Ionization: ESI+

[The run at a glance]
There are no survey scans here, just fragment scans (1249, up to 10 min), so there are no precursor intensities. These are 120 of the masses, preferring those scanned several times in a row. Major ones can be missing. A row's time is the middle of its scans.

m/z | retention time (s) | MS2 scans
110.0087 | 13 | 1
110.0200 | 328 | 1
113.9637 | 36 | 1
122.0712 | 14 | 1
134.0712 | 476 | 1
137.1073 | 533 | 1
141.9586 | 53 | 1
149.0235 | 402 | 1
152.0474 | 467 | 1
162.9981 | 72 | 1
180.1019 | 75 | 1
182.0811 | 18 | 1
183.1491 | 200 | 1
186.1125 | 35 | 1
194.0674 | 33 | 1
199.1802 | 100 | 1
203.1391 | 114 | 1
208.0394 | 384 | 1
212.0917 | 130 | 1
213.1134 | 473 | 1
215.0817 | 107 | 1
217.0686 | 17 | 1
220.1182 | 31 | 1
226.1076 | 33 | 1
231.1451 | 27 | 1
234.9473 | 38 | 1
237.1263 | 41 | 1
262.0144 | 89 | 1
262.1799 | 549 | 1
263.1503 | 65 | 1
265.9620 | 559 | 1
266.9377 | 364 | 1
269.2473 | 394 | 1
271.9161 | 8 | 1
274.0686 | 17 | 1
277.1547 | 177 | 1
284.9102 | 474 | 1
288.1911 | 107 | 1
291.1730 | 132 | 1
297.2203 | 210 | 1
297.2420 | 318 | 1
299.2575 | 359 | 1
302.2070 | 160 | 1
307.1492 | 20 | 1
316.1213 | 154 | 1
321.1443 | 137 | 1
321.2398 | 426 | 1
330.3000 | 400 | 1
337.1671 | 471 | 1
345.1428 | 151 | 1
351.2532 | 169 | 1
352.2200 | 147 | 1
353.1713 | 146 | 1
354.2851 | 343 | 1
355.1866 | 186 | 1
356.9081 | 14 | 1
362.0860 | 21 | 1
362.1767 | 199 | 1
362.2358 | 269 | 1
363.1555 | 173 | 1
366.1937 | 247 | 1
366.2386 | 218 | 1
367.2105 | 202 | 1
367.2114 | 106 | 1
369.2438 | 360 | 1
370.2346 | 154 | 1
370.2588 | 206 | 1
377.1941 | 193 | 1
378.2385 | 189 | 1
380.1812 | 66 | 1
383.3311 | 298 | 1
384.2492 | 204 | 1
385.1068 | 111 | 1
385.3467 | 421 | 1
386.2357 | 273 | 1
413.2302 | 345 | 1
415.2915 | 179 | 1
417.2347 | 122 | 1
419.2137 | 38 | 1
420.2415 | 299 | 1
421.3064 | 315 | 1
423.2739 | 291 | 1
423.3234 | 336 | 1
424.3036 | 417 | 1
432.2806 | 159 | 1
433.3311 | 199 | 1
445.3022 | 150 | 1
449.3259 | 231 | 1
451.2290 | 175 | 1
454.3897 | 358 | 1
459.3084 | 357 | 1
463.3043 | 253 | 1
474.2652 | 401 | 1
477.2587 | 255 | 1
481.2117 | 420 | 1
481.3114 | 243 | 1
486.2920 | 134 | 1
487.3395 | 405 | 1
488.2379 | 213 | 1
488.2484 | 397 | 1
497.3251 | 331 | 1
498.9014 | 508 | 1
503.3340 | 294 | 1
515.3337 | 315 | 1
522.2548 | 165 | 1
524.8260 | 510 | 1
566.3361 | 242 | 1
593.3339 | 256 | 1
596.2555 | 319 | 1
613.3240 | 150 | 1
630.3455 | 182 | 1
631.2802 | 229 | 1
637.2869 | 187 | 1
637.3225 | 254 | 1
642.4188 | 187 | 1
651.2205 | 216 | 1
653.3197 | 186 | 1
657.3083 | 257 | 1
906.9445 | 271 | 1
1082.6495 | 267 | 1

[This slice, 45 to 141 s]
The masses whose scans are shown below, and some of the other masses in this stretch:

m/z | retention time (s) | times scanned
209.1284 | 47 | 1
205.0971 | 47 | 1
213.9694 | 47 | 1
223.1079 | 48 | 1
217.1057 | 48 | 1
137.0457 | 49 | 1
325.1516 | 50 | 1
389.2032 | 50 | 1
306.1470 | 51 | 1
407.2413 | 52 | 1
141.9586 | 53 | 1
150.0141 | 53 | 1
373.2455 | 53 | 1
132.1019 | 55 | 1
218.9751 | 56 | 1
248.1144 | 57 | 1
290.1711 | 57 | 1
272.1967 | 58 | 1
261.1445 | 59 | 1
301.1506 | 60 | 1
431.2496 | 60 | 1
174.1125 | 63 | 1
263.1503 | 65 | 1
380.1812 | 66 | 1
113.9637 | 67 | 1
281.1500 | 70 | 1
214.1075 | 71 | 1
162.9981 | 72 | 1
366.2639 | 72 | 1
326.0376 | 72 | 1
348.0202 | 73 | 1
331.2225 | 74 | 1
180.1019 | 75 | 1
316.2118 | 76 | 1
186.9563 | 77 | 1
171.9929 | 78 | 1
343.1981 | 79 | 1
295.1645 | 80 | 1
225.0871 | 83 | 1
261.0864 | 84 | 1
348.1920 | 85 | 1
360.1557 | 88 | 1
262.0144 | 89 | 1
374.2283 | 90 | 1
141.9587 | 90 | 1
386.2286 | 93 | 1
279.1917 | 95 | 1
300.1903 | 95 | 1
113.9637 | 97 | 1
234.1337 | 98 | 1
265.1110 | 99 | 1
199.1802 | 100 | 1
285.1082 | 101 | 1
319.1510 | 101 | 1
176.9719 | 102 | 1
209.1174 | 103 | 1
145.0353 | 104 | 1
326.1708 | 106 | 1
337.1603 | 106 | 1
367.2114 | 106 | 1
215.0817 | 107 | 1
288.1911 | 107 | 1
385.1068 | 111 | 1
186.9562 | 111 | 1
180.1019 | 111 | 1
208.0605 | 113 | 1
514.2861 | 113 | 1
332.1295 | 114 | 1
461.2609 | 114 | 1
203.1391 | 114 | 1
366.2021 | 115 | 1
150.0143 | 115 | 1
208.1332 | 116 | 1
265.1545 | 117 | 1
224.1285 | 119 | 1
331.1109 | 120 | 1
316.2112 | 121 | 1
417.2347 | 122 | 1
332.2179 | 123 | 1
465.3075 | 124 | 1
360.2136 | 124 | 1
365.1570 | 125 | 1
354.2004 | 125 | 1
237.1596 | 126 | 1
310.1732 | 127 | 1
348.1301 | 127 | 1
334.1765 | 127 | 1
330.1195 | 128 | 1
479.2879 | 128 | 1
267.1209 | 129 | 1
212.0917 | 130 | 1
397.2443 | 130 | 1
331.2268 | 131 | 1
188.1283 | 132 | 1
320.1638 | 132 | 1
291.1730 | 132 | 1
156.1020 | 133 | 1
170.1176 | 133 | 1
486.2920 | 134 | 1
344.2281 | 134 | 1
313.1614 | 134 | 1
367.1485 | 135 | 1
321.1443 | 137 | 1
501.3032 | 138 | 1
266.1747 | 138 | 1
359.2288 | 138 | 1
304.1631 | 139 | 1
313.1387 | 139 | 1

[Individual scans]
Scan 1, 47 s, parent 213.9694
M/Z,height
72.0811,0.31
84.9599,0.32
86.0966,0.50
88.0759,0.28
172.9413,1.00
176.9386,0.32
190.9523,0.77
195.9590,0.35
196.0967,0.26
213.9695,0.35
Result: Mass differences fit H2O to 195.9590.

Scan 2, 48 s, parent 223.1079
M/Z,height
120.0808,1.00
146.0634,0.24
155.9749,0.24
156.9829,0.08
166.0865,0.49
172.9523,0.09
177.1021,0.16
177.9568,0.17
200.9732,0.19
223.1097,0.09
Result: [M+H]+ of C11H14N2O3; probably Glycyl-phenylalanine, NCC(=O)NC(Cc1ccccc1)C(=O)O or a near isomer. Likely class: Carboxylic acids and derivatives.
Fragment ions: 120.0808 C8H10N+; 166.0865 C9H12NO2+; 177.1021 C10H13N2O+; 223.1097 precursor

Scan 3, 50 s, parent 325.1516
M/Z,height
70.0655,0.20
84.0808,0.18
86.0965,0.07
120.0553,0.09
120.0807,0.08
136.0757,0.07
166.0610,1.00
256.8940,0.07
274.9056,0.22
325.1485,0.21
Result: Fragments with one fitting formula: 136.0757 C8H10NO+, 120.0807 C8H10N+, 120.0553 C6H6N3+, 86.0965 C5H12N+, 84.0808 C5H10N+, 70.0655 C4H8N+. Commonly read as 84.0808 (lysine or pipecolate immonium), 70.0655 (proline immonium), though other structures fit.

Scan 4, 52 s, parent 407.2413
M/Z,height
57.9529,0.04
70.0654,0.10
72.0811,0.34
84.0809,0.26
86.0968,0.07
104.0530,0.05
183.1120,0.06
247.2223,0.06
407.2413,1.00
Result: Fragments with one fitting formula: 86.0968 C5H12N+, 84.0809 C5H10N+, 72.0811 C4H10N+, 70.0654 C4H8N+. Commonly read as 86.0968 (leucine or isoleucine immonium), 84.0809 (lysine or pipecolate immonium), 70.0654 (proline immonium), though other structures fit.

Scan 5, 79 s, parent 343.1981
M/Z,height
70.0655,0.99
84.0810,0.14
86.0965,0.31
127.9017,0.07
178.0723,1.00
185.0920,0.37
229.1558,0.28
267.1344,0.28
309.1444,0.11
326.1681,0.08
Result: Ion C15H27N4O5+, likely [M+H]+ of C15H26N4O5; structure open. A better scan would help confirm this.
Fragment ions: 70.0655 C4H8N+; 84.0810 C5H10N+; 86.0965 C5H12N+; 185.0920 C8H13N2O3+; 229.1558 C11H21N2O3+; 267.1344 C13H19N2O4+

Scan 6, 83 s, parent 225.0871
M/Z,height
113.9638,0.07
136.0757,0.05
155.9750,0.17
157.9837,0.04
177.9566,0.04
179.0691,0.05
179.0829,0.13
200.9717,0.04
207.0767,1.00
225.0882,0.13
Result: Ion C10H13N2O4+, likely [M+H]+ of C10H12N2O4; structure open. A better scan would help confirm this.
Fragment ions: 136.0757 C8H10NO+; 207.0767 C10H11N2O3+; 225.0882 precursor

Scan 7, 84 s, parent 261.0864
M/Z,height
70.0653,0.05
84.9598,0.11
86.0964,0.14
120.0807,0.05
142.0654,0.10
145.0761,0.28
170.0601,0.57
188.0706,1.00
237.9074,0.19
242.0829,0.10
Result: Likely O=C(O)C1Cc2c([nH]c3ccccc23)C(C(=O)O)N1 (C13H12N2O4, [M+H]+).
Fragment ions: 70.0653 C4H8N+; 120.0807 C8H10N+; 142.0654 C10H8N+; 145.0761 C9H9N2+; 170.0601 C11H8NO+; 188.0706 C11H10NO2+
Candidates for C13H12N2O4 [M+H]+, with the chance of each: 0.70 O=C(O)C1Cc2c([nH]c3ccccc23)C(C(=O)O)N1; 0.30 other

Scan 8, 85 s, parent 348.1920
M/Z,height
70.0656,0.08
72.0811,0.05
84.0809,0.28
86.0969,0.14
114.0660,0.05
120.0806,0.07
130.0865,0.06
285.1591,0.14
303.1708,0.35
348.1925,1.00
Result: Tentative composition C18H26N3O4+. This ion alone may not settle the call.
Fragment ions: 70.0656 C4H8N+; 72.0811 C4H10N+; 84.0809 C5H10N+; 86.0969 C5H12N+; 114.0660 C4H8N3O+; 120.0806 C8H10N+; 130.0865 C6H12NO2+; 285.1591 C17H21N2O2+; 303.1708 C17H23N2O3+; 348.1925 precursor

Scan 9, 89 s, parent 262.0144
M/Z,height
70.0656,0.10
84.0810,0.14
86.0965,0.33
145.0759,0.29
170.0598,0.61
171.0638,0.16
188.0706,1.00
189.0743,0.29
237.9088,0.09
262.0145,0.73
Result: Unassigned.

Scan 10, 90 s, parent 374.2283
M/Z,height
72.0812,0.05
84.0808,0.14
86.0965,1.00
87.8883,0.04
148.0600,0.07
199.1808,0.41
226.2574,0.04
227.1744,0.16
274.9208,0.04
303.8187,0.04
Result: [M+H]+ of C17H31N3O6; a weak lead is Ile-Ile-Glu, CCC(C)C(N)C(=O)NC(C(=O)NC(CCC(=O)O)C(=O)O)C(C)CC or something close to it.
Fragment ions: 72.0812 C4H10N+; 84.0808 C5H10N+; 86.0965 C5H12N+; 148.0600 C5H10NO4+; 199.1808 C11H23N2O+
Candidates for C17H31N3O6 [M+H]+, with the chance of each: 0.16 Ile-Ile-Glu, CCC(C)C(N)C(=O)NC(C(=O)NC(CCC(=O)O)C(=O)O)C(C)CC; 0.10 Leu-Leu-Glu, CC(C)CC(N)C(=O)NC(CC(C)C)C(=O)NC(CCC(=O)O)C(=O)O; 0.07 Ile-Leu-Glu, CCC(C)C(N)C(=O)NC(CC(C)C)C(=O)NC(CCC(=O)O)C(=O)O; 0.05 Leu-Ile-Glu, CCC(C)C(NC(=O)C(N)CC(C)C)C(=O)NC(CCC(=O)O)C(=O)O; 0.62 other

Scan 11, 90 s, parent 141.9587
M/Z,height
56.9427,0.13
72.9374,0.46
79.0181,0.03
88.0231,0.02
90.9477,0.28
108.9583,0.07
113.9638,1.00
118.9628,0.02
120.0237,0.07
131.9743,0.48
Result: Reads as inorganic or metal-containing ion.

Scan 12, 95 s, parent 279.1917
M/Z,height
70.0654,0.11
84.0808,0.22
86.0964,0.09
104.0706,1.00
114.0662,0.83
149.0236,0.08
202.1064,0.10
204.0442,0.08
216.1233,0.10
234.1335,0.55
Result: Mass differences fit C2H7N to 234.1335. Fragments with one fitting formula: 114.0662 C4H8N3O+, 104.0706 C4H10NO2+, 86.0964 C5H12N+, 84.0808 C5H10N+, 70.0654 C4H8N+. Commonly read as 84.0808 (lysine or pipecolate immonium), though other structures fit.

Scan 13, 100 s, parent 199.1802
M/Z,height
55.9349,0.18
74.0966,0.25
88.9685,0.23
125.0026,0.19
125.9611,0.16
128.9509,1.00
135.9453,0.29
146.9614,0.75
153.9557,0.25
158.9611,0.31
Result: Ion C11H23N2O+, likely [M+H]+ of C11H22N2O; structure open. Much of the strong signal is not assigned to this ion.

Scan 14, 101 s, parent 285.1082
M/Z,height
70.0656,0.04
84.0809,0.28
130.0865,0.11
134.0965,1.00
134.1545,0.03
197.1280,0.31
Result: Tentative formulas, best first: C12H17N2O6+ 0.86. The first would be C12H16N2O6 as [M+H]+. Assuming C12H17N2O6+: peaks explained: 197.1280 C10H17N2O2+, 134.0965 C9H12N+, 130.0865 C6H12NO2+, 84.0809 C5H10N+, 70.0656 C4H8N+.

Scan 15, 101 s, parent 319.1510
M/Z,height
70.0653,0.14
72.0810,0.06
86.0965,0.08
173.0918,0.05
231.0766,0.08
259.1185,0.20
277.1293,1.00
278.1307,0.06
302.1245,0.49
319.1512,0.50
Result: Tentative composition C14H19N6O3+. A better scan would help confirm this.
Fragment ions: 70.0653 C4H8N+; 72.0810 C4H10N+; 86.0965 C5H12N+; 173.0918 C7H13N2O3+; 231.0766 C12H11N2O3+; 259.1185 C13H15N4O2+; 277.1293 C13H17N4O3+; 302.1245 C14H16N5O3+; 319.1512 precursor

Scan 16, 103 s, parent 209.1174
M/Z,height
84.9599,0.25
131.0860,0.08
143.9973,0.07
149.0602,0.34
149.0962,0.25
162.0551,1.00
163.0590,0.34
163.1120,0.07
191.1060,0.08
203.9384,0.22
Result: The ion is C12H17O3+. This ion alone may not settle the call. Much of the strong signal is not assigned to this ion.

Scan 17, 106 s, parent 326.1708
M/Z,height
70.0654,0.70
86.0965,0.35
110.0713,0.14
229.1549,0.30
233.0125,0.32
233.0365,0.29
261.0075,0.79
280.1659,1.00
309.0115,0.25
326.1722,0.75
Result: Ion C15H24N3O5+, likely [M+H]+ of C15H23N3O5; structure open. A better scan would help confirm this.
Fragment ions: 70.0654 C4H8N+; 86.0965 C5H12N+; 110.0713 C5H8N3+; 229.1549 C11H21N2O3+; 280.1659 C14H22N3O3+; 326.1722 precursor

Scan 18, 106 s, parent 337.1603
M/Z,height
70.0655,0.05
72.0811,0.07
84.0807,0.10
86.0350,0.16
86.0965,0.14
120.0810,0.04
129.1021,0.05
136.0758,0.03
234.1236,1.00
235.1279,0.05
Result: Reads as metal adduct ion.

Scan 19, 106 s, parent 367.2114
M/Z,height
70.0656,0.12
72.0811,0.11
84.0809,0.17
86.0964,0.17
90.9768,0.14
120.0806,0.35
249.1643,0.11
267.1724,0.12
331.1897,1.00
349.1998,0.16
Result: Mass differences fit 2 H2O to 331.1897. Fragments with one fitting formula: 120.0806 C8H10N+, 86.0964 C5H12N+, 84.0809 C5H10N+, 72.0811 C4H10N+, 70.0656 C4H8N+. Commonly read as 120.0806 (phenylalanine immonium), 86.0964 (leucine or isoleucine immonium), 84.0809 (lysine or pipecolate immonium), though other structures fit.

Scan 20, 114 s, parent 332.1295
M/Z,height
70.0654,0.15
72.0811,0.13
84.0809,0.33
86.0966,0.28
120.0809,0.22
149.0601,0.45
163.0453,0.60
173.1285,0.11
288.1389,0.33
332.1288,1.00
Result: Tentative composition C16H23NNaO3S+. This ion alone may not settle the call.
Fragment ions: 70.0654 C4H8N+; 72.0811 C4H10N+; 84.0809 C5H10N+; 86.0966 C5H12N+; 120.0809 C8H10N+; 149.0601 C9H9O2+; 163.0453 C9H9NS+•; 288.1389 C15H23NNaOS+; 332.1288 precursor

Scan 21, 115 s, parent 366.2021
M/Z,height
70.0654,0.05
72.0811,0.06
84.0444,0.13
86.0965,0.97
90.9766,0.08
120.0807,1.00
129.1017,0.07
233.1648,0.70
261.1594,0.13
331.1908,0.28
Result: [M+H]+ of C18H27N3O5; a weak lead is Phe-Leu-Ser, CC(C)CC(NC(=O)C(N)Cc1ccccc1)C(=O)NC(CO)C(=O)O or something close to it. Likely class: Polypeptides.
Fragment ions: 70.0654 C4H8N+; 72.0811 C4H10N+; 84.0444 C4H6NO+; 86.0965 C5H12N+; 120.0807 C8H10N+; 129.1017 C6H13N2O+; 233.1648 C14H21N2O+; 261.1594 C15H21N2O2+; 331.1908 C18H25N3O3+•
Candidates for C18H27N3O5 [M+H]+, with the chance of each: 0.17 Phe-Ile-Ser, CCC(C)C(NC(=O)C(N)Cc1ccccc1)C(=O)NC(CO)C(=O)O; 0.17 Phe-Leu-Ser, CC(C)CC(NC(=O)C(N)Cc1ccccc1)C(=O)NC(CO)C(=O)O; 0.03 Leu-Phe-Ser, CC(C)CC(N)C(=O)NC(Cc1ccccc1)C(=O)NC(CO)C(=O)O; 0.63 other

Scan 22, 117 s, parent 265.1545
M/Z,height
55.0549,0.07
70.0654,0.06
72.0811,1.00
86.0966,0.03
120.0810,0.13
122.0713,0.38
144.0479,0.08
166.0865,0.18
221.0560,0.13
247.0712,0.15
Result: [M+H]+ of C14H20N2O3; probably Valylphenylalanine, CC(C)C(N)C(=O)NC(Cc1ccccc1)C(=O)O or a near isomer. Likely class: Carboxylic acids and derivatives.
Fragment ions: 55.0549 C4H7+; 70.0654 C4H8N+; 72.0811 C4H10N+; 120.0810 C8H10N+; 166.0865 C9H12NO2+

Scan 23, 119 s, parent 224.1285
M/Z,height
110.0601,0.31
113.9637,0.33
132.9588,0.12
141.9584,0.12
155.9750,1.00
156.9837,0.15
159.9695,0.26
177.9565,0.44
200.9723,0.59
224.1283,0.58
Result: Tentative composition C12H18NO3+. A better scan would help confirm this. Much of the strong signal is not assigned to this ion.

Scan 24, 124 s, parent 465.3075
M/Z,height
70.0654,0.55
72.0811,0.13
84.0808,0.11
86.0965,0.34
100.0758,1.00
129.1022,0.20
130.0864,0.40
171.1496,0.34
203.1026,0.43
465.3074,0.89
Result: Ion C24H41N4O5+, likely [M+H]+ of C24H40N4O5; structure open.
Fragment ions: 70.0654 C4H8N+; 72.0811 C4H10N+; 84.0808 C5H10N+; 86.0965 C5H12N+; 100.0758 C5H10NO+; 129.1022 C6H13N2O+; 130.0864 C6H12NO2+; 171.1496 C9H19N2O+; 203.1026 C8H15N2O4+; 465.3074 precursor
Candidates for C24H40N4O5 [M+H]+, with the chance of each: 0.11 CC(=O)NCCCNCCCCN(CCCNC(=O)C(C)O)C(=O)CCc1ccc(O)cc1 (in silico); 0.89 other

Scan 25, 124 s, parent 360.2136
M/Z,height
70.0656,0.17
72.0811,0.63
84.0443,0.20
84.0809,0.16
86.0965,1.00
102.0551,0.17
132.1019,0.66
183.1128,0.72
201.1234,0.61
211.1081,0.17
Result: [M+H]+ of C16H29N3O6; a weak lead is Glu-Val-Leu, CC(C)CC(NC(=O)C(NC(=O)C(N)CCC(=O)O)C(C)C)C(=O)O or something close to it.
Fragment ions: 70.0656 C4H8N+; 72.0811 C4H10N+; 84.0443 C4H6NO+; 84.0809 C5H10N+; 86.0965 C5H12N+; 102.0551 C4H8NO2+; 132.1019 C6H14NO2+; 183.1128 C9H15N2O2+; 201.1234 C9H17N2O3+; 211.1081 C10H15N2O3+
Candidates for C16H29N3O6 [M+H]+, with the chance of each: 0.36 Glu-Val-Leu, CC(C)CC(NC(=O)C(NC(=O)C(N)CCC(=O)O)C(C)C)C(=O)O; 0.05 Glu-Val-Ile, CCC(C)C(NC(=O)C(NC(=O)C(N)CCC(=O)O)C(C)C)C(=O)O; 0.59 other

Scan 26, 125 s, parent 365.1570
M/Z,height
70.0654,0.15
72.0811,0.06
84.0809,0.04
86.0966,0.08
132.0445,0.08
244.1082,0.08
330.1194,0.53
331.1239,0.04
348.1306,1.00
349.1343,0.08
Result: The ion is C15H21N6O5+. A better scan would help confirm this.
Fragment ions: 70.0654 C4H8N+; 72.0811 C4H10N+; 86.0966 C5H12N+; 132.0445 C8H6NO+; 244.1082 C13H14N3O2+; 330.1194 C15H16N5O4+; 348.1306 C15H18N5O5+

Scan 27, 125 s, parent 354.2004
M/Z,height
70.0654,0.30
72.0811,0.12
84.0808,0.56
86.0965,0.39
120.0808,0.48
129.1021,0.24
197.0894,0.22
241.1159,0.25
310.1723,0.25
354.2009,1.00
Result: Ion C15H29N3NaO5+, likely [M+Na]+ of C15H29N3O5; structure open.
Fragment ions: 70.0654 C4H8N+; 72.0811 C4H10N+; 84.0808 C5H10N+; 86.0965 C5H12N+; 120.0808 C8H10N+; 129.1021 C6H13N2O+; 197.0894 C7H14N2NaO3+; 241.1159 C9H18N2NaO4+; 354.2009 precursor

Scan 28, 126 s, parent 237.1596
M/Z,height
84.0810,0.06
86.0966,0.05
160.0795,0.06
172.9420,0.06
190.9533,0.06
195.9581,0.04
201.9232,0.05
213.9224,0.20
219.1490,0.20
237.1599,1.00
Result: Tentative composition C13H21N2O2+.

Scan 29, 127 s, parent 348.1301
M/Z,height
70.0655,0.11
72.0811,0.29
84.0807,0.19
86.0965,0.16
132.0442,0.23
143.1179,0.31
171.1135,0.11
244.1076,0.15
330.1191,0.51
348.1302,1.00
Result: Tentative composition C15H18N5O5+. This ion alone may not settle the call.
Fragment ions: 70.0655 C4H8N+; 72.0811 C4H10N+; 84.0807 C5H10N+; 86.0965 C5H12N+; 132.0442 C8H6NO+; 244.1076 C13H14N3O2+; 330.1191 C15H16N5O4+; 348.1302 precursor

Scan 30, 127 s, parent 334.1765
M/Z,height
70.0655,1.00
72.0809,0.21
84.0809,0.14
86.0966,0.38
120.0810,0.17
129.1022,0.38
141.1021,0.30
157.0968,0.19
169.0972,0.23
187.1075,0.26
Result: Tentative composition C17H24N3O4+.
Fragment ions: 70.0655 C4H8N+; 72.0809 C4H10N+; 84.0809 C5H10N+; 86.0966 C5H12N+; 120.0810 C8H10N+; 129.1022 C6H13N2O+; 141.1021 C7H13N2O+; 157.0968 C7H13N2O2+; 169.0972 C8H13N2O2+; 187.1075 C8H15N2O3+

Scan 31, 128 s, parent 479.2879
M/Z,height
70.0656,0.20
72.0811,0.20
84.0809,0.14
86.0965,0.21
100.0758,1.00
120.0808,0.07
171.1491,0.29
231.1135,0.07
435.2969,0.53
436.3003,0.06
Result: Mass differences fit CO2 to 435.2969. Fragments with one fitting formula: 120.0808 C8H10N+, 100.0758 C5H10NO+, 86.0965 C5H12N+, 84.0809 C5H10N+, 72.0811 C4H10N+, 70.0656 C4H8N+. Commonly read as 86.0965 (leucine or isoleucine immonium), 70.0656 (proline immonium), though other structures fit.

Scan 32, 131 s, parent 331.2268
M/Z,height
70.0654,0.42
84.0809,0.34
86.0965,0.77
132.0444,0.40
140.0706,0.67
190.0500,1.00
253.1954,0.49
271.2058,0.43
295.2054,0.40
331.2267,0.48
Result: Mass differences fit 2 H2O to 295.2054, C2H4O2 to 271.2058. Fragments with one fitting formula: 86.0965 C5H12N+, 84.0809 C5H10N+, 70.0654 C4H8N+. Commonly read as 86.0965 (leucine or isoleucine immonium), 84.0809 (lysine or pipecolate immonium), 70.0654 (proline immonium), though other structures fit.

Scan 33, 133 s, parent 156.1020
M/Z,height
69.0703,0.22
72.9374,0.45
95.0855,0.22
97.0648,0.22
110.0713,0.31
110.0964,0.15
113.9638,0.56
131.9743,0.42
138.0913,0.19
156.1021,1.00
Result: The ion is C8H14NO2+.

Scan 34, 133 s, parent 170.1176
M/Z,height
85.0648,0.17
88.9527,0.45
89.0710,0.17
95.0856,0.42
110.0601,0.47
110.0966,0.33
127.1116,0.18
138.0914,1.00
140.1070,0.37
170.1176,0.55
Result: Ion C9H16NO2+, likely [M+H]+ of C9H15NO2; structure open.
Fragment ions: 85.0648 C5H9O+; 95.0856 C7H11+; 110.0601 C6H8NO+; 110.0966 C7H12N+; 127.1116 C8H15O+; 138.0914 C8H12NO+; 140.1070 C8H14NO+; 170.1176 precursor

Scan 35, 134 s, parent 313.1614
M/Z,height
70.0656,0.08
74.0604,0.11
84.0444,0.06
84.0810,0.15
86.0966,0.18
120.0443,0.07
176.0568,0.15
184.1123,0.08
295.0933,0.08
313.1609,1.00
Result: Fragments with one fitting formula: 86.0966 C5H12N+, 84.0810 C5H10N+, 84.0444 C4H6NO+, 74.0604 C3H8NO+, 70.0656 C4H8N+. Commonly read as 86.0966 (leucine or isoleucine immonium), 84.0810 (lysine or pipecolate immonium), 84.0444 (glutamate or glutamine fragment), though other structures fit.

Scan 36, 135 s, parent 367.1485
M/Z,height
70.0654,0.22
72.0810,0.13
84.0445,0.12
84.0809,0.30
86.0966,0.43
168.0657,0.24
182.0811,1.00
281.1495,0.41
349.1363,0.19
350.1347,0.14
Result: Tentative composition C17H23N2O7+.
Fragment ions: 70.0654 C4H8N+; 72.0810 C4H10N+; 84.0445 C4H6NO+; 84.0809 C5H10N+; 86.0966 C5H12N+; 168.0657 C8H10NO3+; 182.0811 C9H12NO3+; 281.1495 C14H21N2O4+

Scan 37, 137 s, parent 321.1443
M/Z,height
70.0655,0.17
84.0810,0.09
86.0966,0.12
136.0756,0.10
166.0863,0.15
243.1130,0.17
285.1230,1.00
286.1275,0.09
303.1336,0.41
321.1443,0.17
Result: [M+H]+ of C16H20N2O5; a weak lead is Cc1ncc(CO)c(Cc2nc(C)c(O)c(CO)c2CO)c1O or something close to it.
Fragment ions: 70.0655 C4H8N+; 84.0810 C5H10N+; 86.0966 C5H12N+; 136.0756 C8H10NO+; 166.0863 C9H12NO2+; 243.1130 C14H15N2O2+; 285.1230 C16H17N2O3+; 303.1336 C16H19N2O4+; 321.1443 precursor
Candidates for C16H20N2O5 [M+H]+, with the chance of each: 0.33 Cc1ncc(CO)c(Cc2nc(C)c(O)c(CO)c2CO)c1O; 0.13 CC1=C(O)C(=CO)C(CO)=CN1Cc1cnc(C)c(O)c1CO; 0.08 Cc1ncc(CO)c(CO)c1Oc1c(C)ncc(CO)c1CO; 0.04 Cc1ncc(Cc2nc(C)c(O)c(CO)c2CO)c(CO)c1O; 0.03 Cc1ncc(COCc2c(CO)cnc(C)c2O)c(CO)c1O; 0.39 other

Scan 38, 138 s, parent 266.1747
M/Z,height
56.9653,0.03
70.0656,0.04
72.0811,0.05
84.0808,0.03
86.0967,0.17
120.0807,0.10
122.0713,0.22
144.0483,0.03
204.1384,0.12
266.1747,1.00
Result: The ion is C15H24NO3+.
Fragment ions: 70.0656 C4H8N+; 72.0811 C4H10N+; 84.0808 C5H10N+; 86.0967 C5H12N+; 120.0807 C8H10N+; 204.1384 C13H18NO+; 266.1747 precursor
Candidates for C15H23NO3 [M+H]+, with the chance of each: 0.21 oxprenolol, C=CCOc1ccccc1OCC(O)CNC(C)C; 0.79 other

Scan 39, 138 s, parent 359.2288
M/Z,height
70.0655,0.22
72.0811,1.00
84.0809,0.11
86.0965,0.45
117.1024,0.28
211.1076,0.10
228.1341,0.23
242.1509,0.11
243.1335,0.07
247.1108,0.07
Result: [M+H]+ of C16H30N4O5; a weak lead is Leu-Gln-Val, CC(C)CC(N)C(=O)NC(CCC(N)=O)C(=O)NC(C(=O)O)C(C)C or something close to it.
Fragment ions: 70.0655 C4H8N+; 72.0811 C4H10N+; 84.0809 C5H10N+; 86.0965 C5H12N+; 117.1024 C5H13N2O+; 211.1076 C10H15N2O3+; 228.1341 C10H18N3O3+; 242.1509 C11H20N3O3+; 243.1335 C11H19N2O4+
Candidates for C16H30N4O5 [M+H]+, with the chance of each: 0.07 Leu-Gln-Val, CC(C)CC(N)C(=O)NC(CCC(N)=O)C(=O)NC(C(=O)O)C(C)C; 0.05 Val-Gln-Ile, CCC(C)C(NC(=O)C(CCC(N)=O)NC(=O)C(N)C(C)C)C(=O)O; 0.04 Val-Gln-Leu, CC(C)CC(NC(=O)C(CCC(N)=O)NC(=O)C(N)C(C)C)C(=O)O; 0.84 other

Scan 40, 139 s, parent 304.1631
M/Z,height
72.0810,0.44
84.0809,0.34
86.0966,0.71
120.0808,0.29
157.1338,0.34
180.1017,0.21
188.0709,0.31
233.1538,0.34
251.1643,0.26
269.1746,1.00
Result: Fragments with one fitting formula: 157.1338 C8H17N2O+, 120.0808 C8H10N+, 86.0966 C5H12N+, 84.0809 C5H10N+, 72.0810 C4H10N+. Commonly read as 120.0808 (phenylalanine immonium), 86.0966 (leucine or isoleucine immonium), 84.0809 (lysine or pipecolate immonium), though other structures fit. Tentative formulas, best first: C14H23N3NaO3+ 0.09.

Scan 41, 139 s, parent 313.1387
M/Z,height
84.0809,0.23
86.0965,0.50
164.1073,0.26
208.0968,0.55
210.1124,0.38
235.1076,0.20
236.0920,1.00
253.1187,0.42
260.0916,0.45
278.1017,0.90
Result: Tentative composition C14H21N2O6+.
Fragment ions: 84.0809 C5H10N+; 86.0965 C5H12N+; 164.1073 C10H14NO+; 208.0968 C11H14NO3+; 210.1124 C11H16NO3+; 235.1076 C12H15N2O3+; 236.0920 C12H14NO4+; 253.1187 C12H17N2O4+; 260.0916 C14H14NO4+; 278.1017 C14H16NO5+

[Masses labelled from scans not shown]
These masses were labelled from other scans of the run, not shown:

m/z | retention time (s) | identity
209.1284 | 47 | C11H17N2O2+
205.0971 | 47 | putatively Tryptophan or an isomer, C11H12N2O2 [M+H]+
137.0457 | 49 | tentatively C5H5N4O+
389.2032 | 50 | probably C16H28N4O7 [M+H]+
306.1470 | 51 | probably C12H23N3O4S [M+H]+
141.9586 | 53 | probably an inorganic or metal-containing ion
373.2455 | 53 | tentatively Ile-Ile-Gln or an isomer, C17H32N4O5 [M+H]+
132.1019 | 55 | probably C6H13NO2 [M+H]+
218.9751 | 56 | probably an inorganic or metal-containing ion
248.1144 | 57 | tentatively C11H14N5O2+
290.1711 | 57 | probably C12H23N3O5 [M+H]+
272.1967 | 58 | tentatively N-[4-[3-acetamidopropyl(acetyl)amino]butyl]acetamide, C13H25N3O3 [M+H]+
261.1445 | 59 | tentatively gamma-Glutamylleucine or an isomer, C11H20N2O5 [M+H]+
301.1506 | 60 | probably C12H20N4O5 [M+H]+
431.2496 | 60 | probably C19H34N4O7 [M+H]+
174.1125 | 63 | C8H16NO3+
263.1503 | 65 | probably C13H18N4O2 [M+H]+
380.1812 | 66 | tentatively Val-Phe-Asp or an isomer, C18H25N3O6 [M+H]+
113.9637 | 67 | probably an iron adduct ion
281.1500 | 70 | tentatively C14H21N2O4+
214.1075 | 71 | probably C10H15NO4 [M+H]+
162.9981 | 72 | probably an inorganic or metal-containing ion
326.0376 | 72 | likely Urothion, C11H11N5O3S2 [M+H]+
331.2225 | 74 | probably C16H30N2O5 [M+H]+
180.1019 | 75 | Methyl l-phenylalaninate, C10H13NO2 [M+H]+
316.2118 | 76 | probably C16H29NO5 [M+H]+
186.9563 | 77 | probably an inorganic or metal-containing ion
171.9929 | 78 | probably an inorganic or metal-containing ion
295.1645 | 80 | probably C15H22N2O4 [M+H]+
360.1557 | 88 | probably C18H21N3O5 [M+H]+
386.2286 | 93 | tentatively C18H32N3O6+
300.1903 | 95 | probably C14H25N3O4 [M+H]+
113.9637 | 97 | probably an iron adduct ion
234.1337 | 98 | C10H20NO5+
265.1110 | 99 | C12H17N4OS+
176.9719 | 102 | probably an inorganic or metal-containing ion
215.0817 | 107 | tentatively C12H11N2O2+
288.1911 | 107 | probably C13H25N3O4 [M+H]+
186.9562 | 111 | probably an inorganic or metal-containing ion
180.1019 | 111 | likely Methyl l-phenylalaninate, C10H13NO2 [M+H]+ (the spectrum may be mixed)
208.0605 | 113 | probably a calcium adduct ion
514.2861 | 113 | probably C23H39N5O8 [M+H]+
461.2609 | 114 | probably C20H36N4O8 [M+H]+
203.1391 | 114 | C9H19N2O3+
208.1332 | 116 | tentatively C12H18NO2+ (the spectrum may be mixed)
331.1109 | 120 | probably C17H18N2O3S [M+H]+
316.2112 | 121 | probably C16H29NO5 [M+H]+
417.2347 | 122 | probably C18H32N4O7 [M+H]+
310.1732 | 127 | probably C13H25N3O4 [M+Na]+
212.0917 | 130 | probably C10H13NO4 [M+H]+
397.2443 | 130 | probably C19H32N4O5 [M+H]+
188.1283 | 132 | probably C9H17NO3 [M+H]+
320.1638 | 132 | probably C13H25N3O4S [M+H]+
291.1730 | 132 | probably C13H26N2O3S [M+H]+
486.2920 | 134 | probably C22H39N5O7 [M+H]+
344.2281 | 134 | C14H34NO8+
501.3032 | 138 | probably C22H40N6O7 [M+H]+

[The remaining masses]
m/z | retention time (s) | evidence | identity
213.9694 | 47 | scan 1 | not assigned
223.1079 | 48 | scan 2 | likely Glycyl-phenylalanine or an isomer, C11H14N2O3 [M+H]+
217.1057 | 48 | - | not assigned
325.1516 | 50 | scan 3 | not assigned
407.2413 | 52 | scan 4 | not assigned
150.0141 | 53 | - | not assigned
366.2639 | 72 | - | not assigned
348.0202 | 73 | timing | probably [M+Na]+ of the molecule that gives 326.0376 (likely Urothion)
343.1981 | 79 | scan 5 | probably C15H26N4O5 [M+H]+
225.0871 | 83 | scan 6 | probably C10H12N2O4 [M+H]+
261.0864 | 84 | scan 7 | likely O=C(O)C1Cc2c([nH]c3ccccc23)C(C(=O)O)N1, C13H12N2O4 [M+H]+
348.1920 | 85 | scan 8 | tentatively C18H26N3O4+
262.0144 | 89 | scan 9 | not assigned
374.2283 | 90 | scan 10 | tentatively Ile-Ile-Glu or an isomer, C17H31N3O6 [M+H]+
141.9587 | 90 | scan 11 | probably an inorganic or metal-containing ion
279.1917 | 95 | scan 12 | not assigned
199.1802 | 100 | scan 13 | probably C11H22N2O [M+H]+ (the spectrum may be mixed)
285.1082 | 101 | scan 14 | not assigned
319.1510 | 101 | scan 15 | tentatively C14H19N6O3+
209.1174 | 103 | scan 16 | probably C12H17O3+ (the spectrum may be mixed)
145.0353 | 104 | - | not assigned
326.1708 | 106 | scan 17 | probably C15H23N3O5 [M+H]+
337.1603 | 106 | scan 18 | probably a metal adduct ion
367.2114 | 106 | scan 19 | not assigned
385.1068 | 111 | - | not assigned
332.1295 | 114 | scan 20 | tentatively C16H23NNaO3S+
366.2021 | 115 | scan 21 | tentatively Phe-Leu-Ser or an isomer, C18H27N3O5 [M+H]+
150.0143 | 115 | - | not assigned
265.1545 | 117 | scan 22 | likely Valylphenylalanine or an isomer, C14H20N2O3 [M+H]+
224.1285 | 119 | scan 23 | tentatively C12H18NO3+ (the spectrum may be mixed)
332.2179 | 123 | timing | probably [M+H]+ of the molecule that gives 354.2004 (C15H29N3O5)
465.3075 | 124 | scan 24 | probably C24H40N4O5 [M+H]+
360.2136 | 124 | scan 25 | tentatively Glu-Val-Leu or an isomer, C16H29N3O6 [M+H]+
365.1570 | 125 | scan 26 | probably C15H21N6O5+
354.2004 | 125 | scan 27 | probably C15H29N3O5 [M+Na]+
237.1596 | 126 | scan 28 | tentatively C13H21N2O2+
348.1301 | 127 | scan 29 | tentatively C15H18N5O5+
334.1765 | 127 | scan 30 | tentatively C17H24N3O4+
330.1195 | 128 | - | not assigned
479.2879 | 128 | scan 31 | not assigned
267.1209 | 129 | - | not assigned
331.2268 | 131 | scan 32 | not assigned
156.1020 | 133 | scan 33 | probably C8H14NO2+
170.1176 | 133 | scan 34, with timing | probably [M+H-H2O]+ of the molecule that gives 188.1283 (C9H17NO3)
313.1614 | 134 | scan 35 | not assigned
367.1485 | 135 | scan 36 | tentatively C17H23N2O7+
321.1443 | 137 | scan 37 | tentatively Cc1ncc(CO)c(Cc2nc(C)c(O)c(CO)c2CO)c1O or an isomer, C16H20N2O5 [M+H]+
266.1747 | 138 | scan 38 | C15H24NO3+
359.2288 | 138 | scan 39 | tentatively Leu-Gln-Val or an isomer, C16H30N4O5 [M+H]+
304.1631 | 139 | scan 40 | not assigned
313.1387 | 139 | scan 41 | tentatively C14H21N2O6+

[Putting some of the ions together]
- At 72 s, 2 masses probably come from one molecule, likely Urothion (C11H11N5O3S2): 326.0376 [M+H]+ and 348.0202 [M+Na]+.
- At 125 s, 2 masses probably come from one molecule, C15H29N3O5: 354.2004 [M+Na]+ and 332.2179 [M+H]+.
- At 132 s, 2 masses probably come from one molecule, C9H17NO3: 188.1283 [M+H]+ and 170.1176 [M+H-H2O]+.